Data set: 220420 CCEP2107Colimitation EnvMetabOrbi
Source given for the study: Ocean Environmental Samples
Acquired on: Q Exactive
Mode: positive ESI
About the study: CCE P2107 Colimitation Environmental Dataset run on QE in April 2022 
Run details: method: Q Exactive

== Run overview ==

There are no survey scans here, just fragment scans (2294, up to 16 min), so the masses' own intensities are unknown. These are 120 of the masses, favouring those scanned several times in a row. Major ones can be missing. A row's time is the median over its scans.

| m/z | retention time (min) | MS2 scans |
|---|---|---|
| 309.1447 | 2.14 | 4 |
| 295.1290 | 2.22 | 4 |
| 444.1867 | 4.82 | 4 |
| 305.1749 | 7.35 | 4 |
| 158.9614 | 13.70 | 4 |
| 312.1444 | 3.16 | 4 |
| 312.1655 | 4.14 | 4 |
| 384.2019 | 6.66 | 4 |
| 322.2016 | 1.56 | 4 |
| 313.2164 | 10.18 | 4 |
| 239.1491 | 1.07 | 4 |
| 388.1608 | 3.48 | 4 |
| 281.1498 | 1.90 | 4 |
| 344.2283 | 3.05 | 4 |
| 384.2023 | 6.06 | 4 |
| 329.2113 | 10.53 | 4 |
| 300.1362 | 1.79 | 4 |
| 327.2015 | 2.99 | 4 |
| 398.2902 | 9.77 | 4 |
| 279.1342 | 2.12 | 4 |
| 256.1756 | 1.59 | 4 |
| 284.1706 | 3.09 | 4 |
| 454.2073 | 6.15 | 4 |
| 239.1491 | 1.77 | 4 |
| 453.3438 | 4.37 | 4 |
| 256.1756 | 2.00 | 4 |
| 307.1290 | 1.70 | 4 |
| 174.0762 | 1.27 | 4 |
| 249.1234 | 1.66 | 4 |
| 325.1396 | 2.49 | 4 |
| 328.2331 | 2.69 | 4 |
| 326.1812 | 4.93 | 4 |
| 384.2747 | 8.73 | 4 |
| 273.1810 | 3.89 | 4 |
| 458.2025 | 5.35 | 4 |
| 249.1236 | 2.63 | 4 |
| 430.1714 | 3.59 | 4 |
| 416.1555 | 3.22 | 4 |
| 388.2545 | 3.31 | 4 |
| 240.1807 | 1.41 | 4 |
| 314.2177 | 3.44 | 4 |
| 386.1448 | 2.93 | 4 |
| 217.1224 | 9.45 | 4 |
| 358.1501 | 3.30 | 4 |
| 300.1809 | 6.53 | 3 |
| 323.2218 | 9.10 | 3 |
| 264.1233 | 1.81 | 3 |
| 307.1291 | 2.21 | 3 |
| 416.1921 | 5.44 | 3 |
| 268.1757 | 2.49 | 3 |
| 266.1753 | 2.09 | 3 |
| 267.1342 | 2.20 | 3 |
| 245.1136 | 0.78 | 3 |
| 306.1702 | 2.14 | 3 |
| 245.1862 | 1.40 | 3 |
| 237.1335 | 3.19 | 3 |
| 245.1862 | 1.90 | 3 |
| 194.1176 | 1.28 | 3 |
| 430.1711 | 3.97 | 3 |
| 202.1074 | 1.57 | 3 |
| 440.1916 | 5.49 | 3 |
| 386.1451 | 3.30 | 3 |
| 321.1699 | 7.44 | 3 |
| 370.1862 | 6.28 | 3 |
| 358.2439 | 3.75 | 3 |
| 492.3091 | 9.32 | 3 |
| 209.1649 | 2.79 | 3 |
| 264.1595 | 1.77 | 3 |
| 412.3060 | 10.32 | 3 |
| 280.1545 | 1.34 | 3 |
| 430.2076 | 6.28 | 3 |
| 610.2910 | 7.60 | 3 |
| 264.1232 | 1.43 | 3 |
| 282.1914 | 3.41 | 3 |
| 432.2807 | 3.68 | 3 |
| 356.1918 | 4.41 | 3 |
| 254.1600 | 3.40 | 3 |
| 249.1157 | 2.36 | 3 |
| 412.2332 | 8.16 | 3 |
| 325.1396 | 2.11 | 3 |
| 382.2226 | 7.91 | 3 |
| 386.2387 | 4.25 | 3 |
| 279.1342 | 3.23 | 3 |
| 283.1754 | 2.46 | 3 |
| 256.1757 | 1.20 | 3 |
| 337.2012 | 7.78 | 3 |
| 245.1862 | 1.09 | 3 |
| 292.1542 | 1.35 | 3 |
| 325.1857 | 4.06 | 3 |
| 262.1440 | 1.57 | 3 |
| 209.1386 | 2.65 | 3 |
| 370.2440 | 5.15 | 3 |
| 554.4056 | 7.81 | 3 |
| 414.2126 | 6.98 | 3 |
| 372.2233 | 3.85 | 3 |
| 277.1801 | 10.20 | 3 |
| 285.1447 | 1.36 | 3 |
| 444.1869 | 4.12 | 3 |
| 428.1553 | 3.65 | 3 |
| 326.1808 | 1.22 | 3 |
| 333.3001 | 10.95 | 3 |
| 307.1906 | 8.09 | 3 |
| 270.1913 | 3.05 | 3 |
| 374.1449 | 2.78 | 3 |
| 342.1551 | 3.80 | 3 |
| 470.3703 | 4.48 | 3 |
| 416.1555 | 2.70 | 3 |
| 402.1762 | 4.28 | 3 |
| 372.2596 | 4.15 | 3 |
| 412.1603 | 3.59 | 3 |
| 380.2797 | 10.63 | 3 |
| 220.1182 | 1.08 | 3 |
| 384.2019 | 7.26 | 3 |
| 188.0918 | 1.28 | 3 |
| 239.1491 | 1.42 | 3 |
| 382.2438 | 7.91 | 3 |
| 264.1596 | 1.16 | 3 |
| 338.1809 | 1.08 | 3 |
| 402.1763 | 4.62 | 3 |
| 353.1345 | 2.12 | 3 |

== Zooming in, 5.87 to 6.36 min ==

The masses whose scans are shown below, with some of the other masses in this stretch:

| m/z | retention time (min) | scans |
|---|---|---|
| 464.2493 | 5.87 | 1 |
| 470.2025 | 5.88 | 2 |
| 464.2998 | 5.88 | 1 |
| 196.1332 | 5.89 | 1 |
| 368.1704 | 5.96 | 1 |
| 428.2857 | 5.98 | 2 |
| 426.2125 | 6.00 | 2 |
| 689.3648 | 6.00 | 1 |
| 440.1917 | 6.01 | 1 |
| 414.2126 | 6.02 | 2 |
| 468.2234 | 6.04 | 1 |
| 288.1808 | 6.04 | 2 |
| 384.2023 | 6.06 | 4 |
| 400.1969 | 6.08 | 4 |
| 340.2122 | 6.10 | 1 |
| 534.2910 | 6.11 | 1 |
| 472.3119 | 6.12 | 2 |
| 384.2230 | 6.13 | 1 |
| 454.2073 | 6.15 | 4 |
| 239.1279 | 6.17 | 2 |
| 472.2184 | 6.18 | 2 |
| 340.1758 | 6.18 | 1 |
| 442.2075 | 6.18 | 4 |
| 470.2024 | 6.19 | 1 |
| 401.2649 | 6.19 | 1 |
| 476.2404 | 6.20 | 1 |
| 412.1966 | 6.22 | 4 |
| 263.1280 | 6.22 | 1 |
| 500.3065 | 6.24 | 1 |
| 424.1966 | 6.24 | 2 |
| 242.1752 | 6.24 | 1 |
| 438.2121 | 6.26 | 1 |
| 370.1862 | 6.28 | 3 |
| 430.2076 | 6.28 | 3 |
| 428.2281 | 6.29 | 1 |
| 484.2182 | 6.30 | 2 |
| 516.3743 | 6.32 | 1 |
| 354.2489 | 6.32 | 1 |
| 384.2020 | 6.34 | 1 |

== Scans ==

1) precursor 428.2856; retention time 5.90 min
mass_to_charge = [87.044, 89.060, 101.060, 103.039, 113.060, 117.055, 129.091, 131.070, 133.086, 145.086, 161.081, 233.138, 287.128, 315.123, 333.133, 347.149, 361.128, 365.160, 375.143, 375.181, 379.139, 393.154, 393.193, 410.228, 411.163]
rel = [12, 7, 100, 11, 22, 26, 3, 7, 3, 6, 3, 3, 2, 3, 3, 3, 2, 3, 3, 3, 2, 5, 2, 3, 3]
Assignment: C19H42NO9+; most likely C19H38O9 as [M+NH4]+. No structure assigned.
Annotated peaks: 87.044: C4H7O2+ | 89.060: C4H9O2+ | 101.060: C5H9O2+ | 103.039: C4H7O3+ | 113.060: C6H9O2+ | 117.055: C5H9O3+ | 131.070: C6H11O3+ | 145.086: C7H13O3+

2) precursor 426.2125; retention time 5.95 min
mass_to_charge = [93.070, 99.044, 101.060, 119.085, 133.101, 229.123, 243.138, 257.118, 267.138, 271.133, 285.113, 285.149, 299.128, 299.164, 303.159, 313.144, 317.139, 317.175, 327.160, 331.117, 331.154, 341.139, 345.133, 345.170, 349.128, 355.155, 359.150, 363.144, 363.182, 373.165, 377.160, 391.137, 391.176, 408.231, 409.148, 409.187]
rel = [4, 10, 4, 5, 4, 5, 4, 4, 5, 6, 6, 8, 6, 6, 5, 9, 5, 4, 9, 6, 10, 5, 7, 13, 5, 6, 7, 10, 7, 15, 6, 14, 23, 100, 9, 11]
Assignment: C21H32NO8+; most likely C21H28O8 as [M+NH4]+. No structure assigned. Some main peaks are unassigned, so the spectrum may be mixed.

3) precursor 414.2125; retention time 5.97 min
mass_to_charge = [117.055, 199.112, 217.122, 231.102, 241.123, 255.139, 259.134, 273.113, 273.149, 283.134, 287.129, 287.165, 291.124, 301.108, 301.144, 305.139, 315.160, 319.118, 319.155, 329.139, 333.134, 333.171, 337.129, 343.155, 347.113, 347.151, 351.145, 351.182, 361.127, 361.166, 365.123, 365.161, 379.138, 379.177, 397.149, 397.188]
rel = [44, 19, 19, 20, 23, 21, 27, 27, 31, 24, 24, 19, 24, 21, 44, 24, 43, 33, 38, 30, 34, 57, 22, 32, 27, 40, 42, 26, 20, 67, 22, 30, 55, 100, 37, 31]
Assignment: C20H32NO8+; most likely C20H28O8 as [M+NH4]+. No structure assigned.
Annotated peaks: 117.055: C5H9O3+ | 199.112: C14H15O+ | 217.122: C14H17O2+ (loss of C6H15NO6) | 255.139: C17H19O2+ | 273.149: C17H21O3+ | 283.134: C18H19O3+ | 287.129: C17H19O4+ | 287.165: C18H23O3+ | 301.108: C17H17O5+ | 301.144: C18H21O4+ | 305.139: C17H21O5+ | 315.160: C19H23O4+ | 319.118: C17H19O6+ | 319.155: C18H23O5+ | 329.139: C19H21O5+ | 333.134: C18H21O6+ | 333.171: C19H25O5+ | 337.129: C17H21O7+ | 343.155: C20H23O5+ | 351.145: C18H23O7+ | 361.166: C20H25O6+ (loss of 2 H2O + NH3)

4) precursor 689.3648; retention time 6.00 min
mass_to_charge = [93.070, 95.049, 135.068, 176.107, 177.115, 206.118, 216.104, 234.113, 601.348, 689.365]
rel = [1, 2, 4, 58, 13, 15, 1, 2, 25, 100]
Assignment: Tentative formulas, best first: C36H53N2O11+ 0.24.

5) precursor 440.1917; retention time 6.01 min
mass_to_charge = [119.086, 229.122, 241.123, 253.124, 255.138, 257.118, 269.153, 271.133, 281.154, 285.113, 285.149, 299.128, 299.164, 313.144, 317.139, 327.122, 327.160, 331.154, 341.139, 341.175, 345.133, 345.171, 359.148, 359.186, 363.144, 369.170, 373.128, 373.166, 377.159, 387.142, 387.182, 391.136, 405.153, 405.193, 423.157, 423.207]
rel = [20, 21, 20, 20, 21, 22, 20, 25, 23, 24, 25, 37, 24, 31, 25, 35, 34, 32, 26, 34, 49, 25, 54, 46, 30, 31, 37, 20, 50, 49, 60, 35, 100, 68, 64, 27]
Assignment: C21H30NO9+; most likely C21H26O9 as [M+NH4]+. No structure assigned.
Annotated peaks: 119.086: C9H11+ | 229.122: C15H17O2+ | 241.123: C16H17O2+ (loss of C5H13NO7) | 255.138: C17H19O2+ (loss of C4H11NO7) | 257.118: C16H17O3+ (loss of C5H13NO6) | 269.153: C18H21O2+ (loss of C3H9NO7) | 271.133: C17H19O3+ (loss of C4H11NO6) | 281.154: C19H21O2+ | 285.149: C18H21O3+ (loss of C3H9NO6) | 299.128: C18H19O4+ | 299.164: C19H23O3+ (loss of C2H7NO6) | 313.144: C19H21O4+ | 317.139: C18H21O5+ (loss of C3H9NO4) | 327.122: C19H19O5+ | 327.160: C20H23O4+ | 331.154: C19H23O5+ (loss of C2H7NO4) | 341.139: C20H21O5+ | 345.133: C19H21O6+ | 345.171: C20H25O5+ (loss of CH5NO4) | 359.148: C20H23O6+ | 363.144: C19H23O7+ (loss of C2H7NO2) | 373.128: C20H21O7+ | 377.159: C20H25O7+ (loss of CH5NO2)

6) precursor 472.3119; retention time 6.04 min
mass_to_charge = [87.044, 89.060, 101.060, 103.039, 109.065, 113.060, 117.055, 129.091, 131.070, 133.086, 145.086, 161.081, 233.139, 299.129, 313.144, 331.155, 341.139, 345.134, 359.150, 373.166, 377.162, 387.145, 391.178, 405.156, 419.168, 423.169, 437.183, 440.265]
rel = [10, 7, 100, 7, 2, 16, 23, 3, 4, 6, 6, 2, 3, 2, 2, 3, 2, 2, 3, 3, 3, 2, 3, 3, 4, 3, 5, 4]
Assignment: Best ion formula, uncertain: C21H46NO10+.
Annotated peaks: 87.044: C4H7O2+ | 89.060: C4H9O2+ | 101.060: C5H9O2+ | 103.039: C4H7O3+ | 113.060: C6H9O2+ | 117.055: C5H9O3+ | 133.086: C6H13O3+ | 145.086: C7H13O3+

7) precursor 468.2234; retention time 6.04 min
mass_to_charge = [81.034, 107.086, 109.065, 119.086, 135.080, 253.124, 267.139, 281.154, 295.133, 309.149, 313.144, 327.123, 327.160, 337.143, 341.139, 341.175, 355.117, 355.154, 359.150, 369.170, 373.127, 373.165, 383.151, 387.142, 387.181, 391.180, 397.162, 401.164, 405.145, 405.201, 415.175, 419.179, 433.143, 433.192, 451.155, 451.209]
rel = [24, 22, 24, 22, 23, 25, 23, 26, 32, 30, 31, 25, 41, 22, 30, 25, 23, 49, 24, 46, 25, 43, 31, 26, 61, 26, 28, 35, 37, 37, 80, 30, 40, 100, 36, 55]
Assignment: Composition C23H34NO9+; not identified further.
Annotated peaks: 81.034: C5H5O+ | 107.086: C8H11+ | 109.065: C7H9O+ | 119.086: C9H11+ | 135.080: C9H11O+ | 309.149: C20H21O3+ | 327.160: C20H23O4+ | 337.143: C21H21O4+ | 341.139: C20H21O5+ | 341.175: C21H25O4+ | 355.117: C20H19O6+ | 355.154: C21H23O5+ | 359.150: C20H23O6+ | 369.170: C22H25O5+ | 373.165: C21H25O6+ | 387.181: C22H27O6+ | 405.201: C18H31NO9+• | 415.175: C23H27O7+ (loss of 2 H2O + NH3)

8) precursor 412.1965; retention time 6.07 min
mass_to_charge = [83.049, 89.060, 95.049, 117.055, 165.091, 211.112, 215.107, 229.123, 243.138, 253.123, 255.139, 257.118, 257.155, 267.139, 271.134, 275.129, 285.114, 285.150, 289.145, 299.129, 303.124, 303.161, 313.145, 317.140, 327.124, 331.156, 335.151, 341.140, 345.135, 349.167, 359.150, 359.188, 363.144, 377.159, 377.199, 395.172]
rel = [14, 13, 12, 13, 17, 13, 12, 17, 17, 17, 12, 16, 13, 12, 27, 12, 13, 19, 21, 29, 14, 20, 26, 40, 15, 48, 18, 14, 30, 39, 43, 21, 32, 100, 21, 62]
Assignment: C20H30NO8+; most likely C20H26O8 as [M+NH4]+. No structure assigned.

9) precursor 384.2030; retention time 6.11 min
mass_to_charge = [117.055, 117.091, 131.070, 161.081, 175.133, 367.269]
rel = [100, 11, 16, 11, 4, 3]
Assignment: Best ion formula, uncertain: C19H30NO7+. This scan alone may not settle the call.
Annotated peaks: 117.055: C5H9O3+ | 117.091: C6H13O2+ | 131.070: C6H11O3+ | 161.081: C7H13O4+ | 175.133: C9H19O3+

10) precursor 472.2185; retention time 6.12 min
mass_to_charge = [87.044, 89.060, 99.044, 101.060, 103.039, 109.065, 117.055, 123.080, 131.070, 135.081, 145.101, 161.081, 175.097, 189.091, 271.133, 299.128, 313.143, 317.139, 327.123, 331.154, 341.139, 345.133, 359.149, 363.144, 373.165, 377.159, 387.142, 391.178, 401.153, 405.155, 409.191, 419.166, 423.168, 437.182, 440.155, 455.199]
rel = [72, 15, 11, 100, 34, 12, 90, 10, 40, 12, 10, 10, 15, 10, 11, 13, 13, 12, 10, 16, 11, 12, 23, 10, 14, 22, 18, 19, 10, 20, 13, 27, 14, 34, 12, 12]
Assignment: C22H34NO10+; most likely C22H30O10 as [M+NH4]+. No structure assigned.
Annotated peaks: 87.044: C4H7O2+ | 89.060: C4H9O2+ | 99.044: C5H7O2+ | 101.060: C5H9O2+ | 103.039: C4H7O3+ | 109.065: C7H9O+ | 117.055: C5H9O3+ | 123.080: C8H11O+ | 131.070: C6H11O3+ | 135.081: C9H11O+ | 145.101: C11H13+ | 161.081: C7H13O4+ | 175.097: C8H15O4+ | 189.091: C12H13O2+ | 313.143: C19H21O4+ | 327.123: C19H19O5+ | 331.154: C19H23O5+ | 341.139: C20H21O5+ | 345.133: C19H21O6+ | 359.149: C20H23O6+ | 363.144: C19H23O7+ | 373.165: C21H25O6+ | 377.159: C20H25O7+ | 405.155: C21H25O8+ | 437.182: C22H29O9+ (loss of H2O + NH3)

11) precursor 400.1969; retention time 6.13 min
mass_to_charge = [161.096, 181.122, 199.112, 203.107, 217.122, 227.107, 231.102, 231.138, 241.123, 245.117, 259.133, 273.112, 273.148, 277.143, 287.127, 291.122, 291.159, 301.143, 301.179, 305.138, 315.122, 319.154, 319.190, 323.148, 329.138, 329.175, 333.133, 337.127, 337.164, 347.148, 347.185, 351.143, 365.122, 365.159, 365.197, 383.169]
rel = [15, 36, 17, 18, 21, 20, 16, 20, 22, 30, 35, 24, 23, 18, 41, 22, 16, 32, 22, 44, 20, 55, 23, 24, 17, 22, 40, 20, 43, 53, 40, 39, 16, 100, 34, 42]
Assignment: C19H30NO8+; most likely C19H26O8 as [M+NH4]+. No structure assigned.
Annotated peaks: 161.096: C11H13O+ | 181.122: C11H17O2+ | 199.112: C14H15O+ | 203.107: C13H15O2+ (loss of C6H15NO6) | 217.122: C14H17O2+ (loss of C5H13NO6) | 231.138: C15H19O2+ (loss of C4H11NO6) | 241.123: C16H17O2+ | 259.133: C16H19O3+ | 273.112: C16H17O4+ | 273.148: C17H21O3+ | 277.143: C16H21O4+ (loss of C3H9NO4) | 287.127: C17H19O4+ | 291.122: C16H19O5+ | 291.159: C17H23O4+ (loss of C2H7NO4) | 301.143: C18H21O4+ | 305.138: C17H21O5+ | 315.122: C18H19O5+ | 319.154: C18H23O5+ | 323.148: C17H23O6+ (loss of C2H7NO2) | 333.133: C18H21O6+ | 337.164: C18H25O6+ (loss of CH5NO2) | 351.143: C18H23O7+ | 383.169: C19H27O8+ (loss of NH3)

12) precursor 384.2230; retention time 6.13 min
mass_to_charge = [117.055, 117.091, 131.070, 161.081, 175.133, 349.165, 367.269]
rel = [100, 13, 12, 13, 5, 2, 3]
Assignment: [M+NH4]+ of C16H30O9; best candidate, uncertain: CCOC(=O)CCOCCOCCOCCOCCOCC(=O)OC.
Annotated peaks: 117.055: C5H9O3+ | 117.091: C6H13O2+ | 131.070: C6H11O3+ | 161.081: C7H13O4+ | 175.133: C9H19O3+
Possible structures for C16H30O9 [M+NH4]+ (probability): CCOC(=O)CCOCCOCCOCCOCCOCC(=O)OC (0.62) | not listed (0.38)

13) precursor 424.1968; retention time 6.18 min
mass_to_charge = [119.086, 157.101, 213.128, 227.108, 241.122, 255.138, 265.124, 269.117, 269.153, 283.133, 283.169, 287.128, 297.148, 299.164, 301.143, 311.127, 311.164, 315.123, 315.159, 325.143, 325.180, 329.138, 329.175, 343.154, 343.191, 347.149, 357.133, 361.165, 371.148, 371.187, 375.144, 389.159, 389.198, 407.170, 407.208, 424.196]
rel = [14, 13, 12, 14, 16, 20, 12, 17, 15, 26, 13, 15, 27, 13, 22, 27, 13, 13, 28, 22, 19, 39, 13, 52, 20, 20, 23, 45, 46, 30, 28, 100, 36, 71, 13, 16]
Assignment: C21H30NO8+; most likely C21H26O8 as [M+NH4]+. No structure assigned.
Annotated peaks: 119.086: C9H11+ | 157.101: C12H13+ | 213.128: C15H17O+ | 241.122: C16H17O2+ (loss of C5H13NO6) | 255.138: C17H19O2+ (loss of C4H11NO6) | 269.153: C18H21O2+ (loss of C3H9NO6) | 283.133: C18H19O3+ | 283.169: C19H23O2+ (loss of C2H7NO6) | 287.128: C17H19O4+ (loss of C4H11NO4) | 297.148: C19H21O3+ | 299.164: C19H23O3+ (loss of C2H7NO5) | 301.143: C18H21O4+ (loss of C3H9NO4) | 311.127: C19H19O4+ | 311.164: C20H23O3+ | 315.123: C18H19O5+ | 315.159: C19H23O4+ (loss of C2H7NO4) | 325.143: C20H21O4+ | 329.138: C19H21O5+ | 329.175: C20H25O4+ (loss of CH5NO4) | 343.154: C20H23O5+ | 347.149: C19H23O6+ (loss of C2H7NO2) | 357.133: C20H21O6+ | 361.165: C20H25O6+ (loss of CH5NO2) | 375.144: C20H23O7+ | 407.170: C21H27O8+ (loss of NH3) | 424.196: C21H30NO8+ (precursor)

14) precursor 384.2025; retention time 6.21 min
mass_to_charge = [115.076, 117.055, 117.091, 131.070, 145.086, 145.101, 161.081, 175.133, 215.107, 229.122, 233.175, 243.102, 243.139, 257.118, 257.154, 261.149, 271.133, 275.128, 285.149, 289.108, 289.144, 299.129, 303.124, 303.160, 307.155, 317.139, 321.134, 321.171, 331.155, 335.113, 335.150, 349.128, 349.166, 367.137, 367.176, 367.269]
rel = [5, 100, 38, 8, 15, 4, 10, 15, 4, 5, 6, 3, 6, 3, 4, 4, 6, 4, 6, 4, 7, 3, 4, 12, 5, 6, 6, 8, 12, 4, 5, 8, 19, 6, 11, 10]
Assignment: C19H30NO7+; most likely C19H26O7 as [M+NH4]+. No structure assigned.
Annotated peaks: 115.076: C6H11O2+ | 117.055: C5H9O3+ | 117.091: C6H13O2+ | 131.070: C6H11O3+ | 145.086: C7H13O3+ | 161.081: C7H13O4+ | 175.133: C9H19O3+ | 233.175: C12H25O4+ (loss of C7H5NO3) | 243.139: C16H19O2+ | 257.154: C17H21O2+ | 271.133: C17H19O3+ | 275.128: C16H19O4+ | 285.149: C18H21O3+ | 289.144: C17H21O4+ | 303.160: C18H23O4+ | 307.155: C17H23O5+ (loss of C2H7NO2) | 317.139: C18H21O5+ | 321.134: C17H21O6+ | 321.171: C18H25O5+ (loss of CH5NO2) | 331.155: C19H23O5+ (loss of 2 H2O + NH3) | 335.150: C18H23O6+ | 349.166: C19H25O6+ (loss of H2O + NH3) | 367.176: C19H27O7+ (loss of NH3)

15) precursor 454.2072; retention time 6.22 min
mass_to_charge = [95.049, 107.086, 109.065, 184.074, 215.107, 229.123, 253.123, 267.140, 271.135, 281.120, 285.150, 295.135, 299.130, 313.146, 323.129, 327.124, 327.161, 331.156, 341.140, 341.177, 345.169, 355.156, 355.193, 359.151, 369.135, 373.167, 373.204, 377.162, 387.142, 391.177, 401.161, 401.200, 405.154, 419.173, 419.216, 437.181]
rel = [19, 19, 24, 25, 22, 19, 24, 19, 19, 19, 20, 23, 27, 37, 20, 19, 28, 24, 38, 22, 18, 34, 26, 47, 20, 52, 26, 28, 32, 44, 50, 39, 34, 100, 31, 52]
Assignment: Composition C22H32NO9+; not identified further. This scan alone may not settle the call.

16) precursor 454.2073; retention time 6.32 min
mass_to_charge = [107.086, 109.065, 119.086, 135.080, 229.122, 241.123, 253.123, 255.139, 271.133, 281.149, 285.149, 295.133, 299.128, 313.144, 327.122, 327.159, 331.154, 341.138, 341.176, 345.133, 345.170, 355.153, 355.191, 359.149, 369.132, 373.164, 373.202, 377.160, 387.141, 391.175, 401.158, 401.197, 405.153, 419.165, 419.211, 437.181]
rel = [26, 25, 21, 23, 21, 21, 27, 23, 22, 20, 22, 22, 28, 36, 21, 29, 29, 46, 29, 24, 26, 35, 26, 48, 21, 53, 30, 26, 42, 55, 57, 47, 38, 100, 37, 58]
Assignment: C22H32NO9+; most likely C22H28O9 as [M+NH4]+. No structure assigned.
Annotated peaks: 107.086: C8H11+ | 109.065: C7H9O+ | 119.086: C9H11+ | 135.080: C9H11O+ | 229.122: C15H17O2+ | 241.123: C16H17O2+ | 255.139: C17H19O2+ (loss of C5H13NO7) | 271.133: C17H19O3+ (loss of C5H13NO6) | 285.149: C18H21O3+ (loss of C4H11NO6) | 295.133: C19H19O3+ | 313.144: C19H21O4+ | 327.122: C19H19O5+ | 327.159: C20H23O4+ | 331.154: C19H23O5+ (loss of C3H9NO4) | 341.138: C20H21O5+ | 341.176: C21H25O4+ | 345.133: C19H21O6+ | 345.170: C20H25O5+ (loss of C2H7NO4) | 355.153: C21H23O5+ | 359.149: C20H23O6+ | 373.164: C21H25O6+ | 377.160: C20H25O7+ (loss of C2H7NO2) | 391.175: C21H27O7+ (loss of CH5NO2) | 437.181: C22H29O9+ (loss of NH3)

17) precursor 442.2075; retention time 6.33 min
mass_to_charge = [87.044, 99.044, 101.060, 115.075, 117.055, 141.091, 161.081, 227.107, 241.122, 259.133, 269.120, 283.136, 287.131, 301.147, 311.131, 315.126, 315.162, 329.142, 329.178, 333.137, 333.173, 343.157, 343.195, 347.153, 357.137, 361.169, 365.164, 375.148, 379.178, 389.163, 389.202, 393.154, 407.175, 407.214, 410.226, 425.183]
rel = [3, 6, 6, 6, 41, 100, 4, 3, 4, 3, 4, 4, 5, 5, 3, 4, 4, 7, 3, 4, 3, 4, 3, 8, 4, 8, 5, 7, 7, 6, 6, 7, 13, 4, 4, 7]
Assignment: C21H32NO9+; most likely C21H28O9 as [M+NH4]+. No structure assigned. This scan alone may not settle the call.
Annotated peaks: 99.044: C5H7O2+ | 101.060: C5H9O2+ | 115.075: C6H11O2+ | 117.055: C5H9O3+ | 141.091: C8H13O2+ | 393.154: C20H25O8+

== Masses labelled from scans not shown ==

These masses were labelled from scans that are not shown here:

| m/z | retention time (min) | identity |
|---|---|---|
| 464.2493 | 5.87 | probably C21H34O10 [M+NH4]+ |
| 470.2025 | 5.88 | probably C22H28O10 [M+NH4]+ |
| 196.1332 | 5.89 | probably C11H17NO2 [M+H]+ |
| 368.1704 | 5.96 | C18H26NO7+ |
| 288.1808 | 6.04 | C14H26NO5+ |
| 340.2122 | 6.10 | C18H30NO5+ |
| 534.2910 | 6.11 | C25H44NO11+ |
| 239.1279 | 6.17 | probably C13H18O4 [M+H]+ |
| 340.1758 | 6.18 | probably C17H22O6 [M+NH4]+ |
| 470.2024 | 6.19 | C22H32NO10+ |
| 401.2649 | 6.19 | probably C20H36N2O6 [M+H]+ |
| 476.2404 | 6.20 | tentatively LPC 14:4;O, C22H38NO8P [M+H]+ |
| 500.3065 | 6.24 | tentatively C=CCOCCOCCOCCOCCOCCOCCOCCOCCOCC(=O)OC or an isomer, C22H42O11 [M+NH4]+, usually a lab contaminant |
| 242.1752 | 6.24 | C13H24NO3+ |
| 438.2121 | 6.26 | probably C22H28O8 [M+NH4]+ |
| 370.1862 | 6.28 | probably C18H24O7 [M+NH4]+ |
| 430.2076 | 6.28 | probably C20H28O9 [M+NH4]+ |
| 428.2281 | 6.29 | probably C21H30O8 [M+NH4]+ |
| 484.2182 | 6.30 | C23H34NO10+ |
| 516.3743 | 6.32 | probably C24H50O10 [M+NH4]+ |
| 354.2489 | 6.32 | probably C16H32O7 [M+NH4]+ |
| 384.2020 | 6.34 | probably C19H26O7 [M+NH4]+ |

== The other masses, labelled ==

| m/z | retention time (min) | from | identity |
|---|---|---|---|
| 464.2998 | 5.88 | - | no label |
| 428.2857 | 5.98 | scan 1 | probably C19H38O9 [M+NH4]+ |
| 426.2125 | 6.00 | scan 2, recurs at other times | probably C21H28O8 [M+NH4]+ (the spectrum may be mixed) (perhaps background, or a peak's tail) |
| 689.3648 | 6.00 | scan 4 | no label |
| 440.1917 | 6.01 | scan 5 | probably C21H26O9 [M+NH4]+ |
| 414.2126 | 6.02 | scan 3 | probably C20H28O8 [M+NH4]+ |
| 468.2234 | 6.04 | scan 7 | C23H34NO9+ |
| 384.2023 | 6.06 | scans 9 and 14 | probably C19H26O7 [M+NH4]+ |
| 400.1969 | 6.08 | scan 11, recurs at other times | probably C19H26O8 [M+NH4]+ (perhaps background, or a peak's tail) |
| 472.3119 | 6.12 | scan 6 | tentatively C21H46NO10+ |
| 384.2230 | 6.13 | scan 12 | tentatively CCOC(=O)CCOCCOCCOCCOCCOCC(=O)OC, C16H30O9 [M+NH4]+, usually a lab contaminant |
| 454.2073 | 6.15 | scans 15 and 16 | probably C22H28O9 [M+NH4]+ |
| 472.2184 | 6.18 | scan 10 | probably C22H30O10 [M+NH4]+ |
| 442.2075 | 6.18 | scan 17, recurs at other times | probably C21H28O9 [M+NH4]+ (perhaps background, or a peak's tail) |
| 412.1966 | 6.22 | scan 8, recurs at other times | probably C20H26O8 [M+NH4]+ (perhaps background, or a peak's tail) |
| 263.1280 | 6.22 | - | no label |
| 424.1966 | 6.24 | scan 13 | probably C21H26O8 [M+NH4]+ |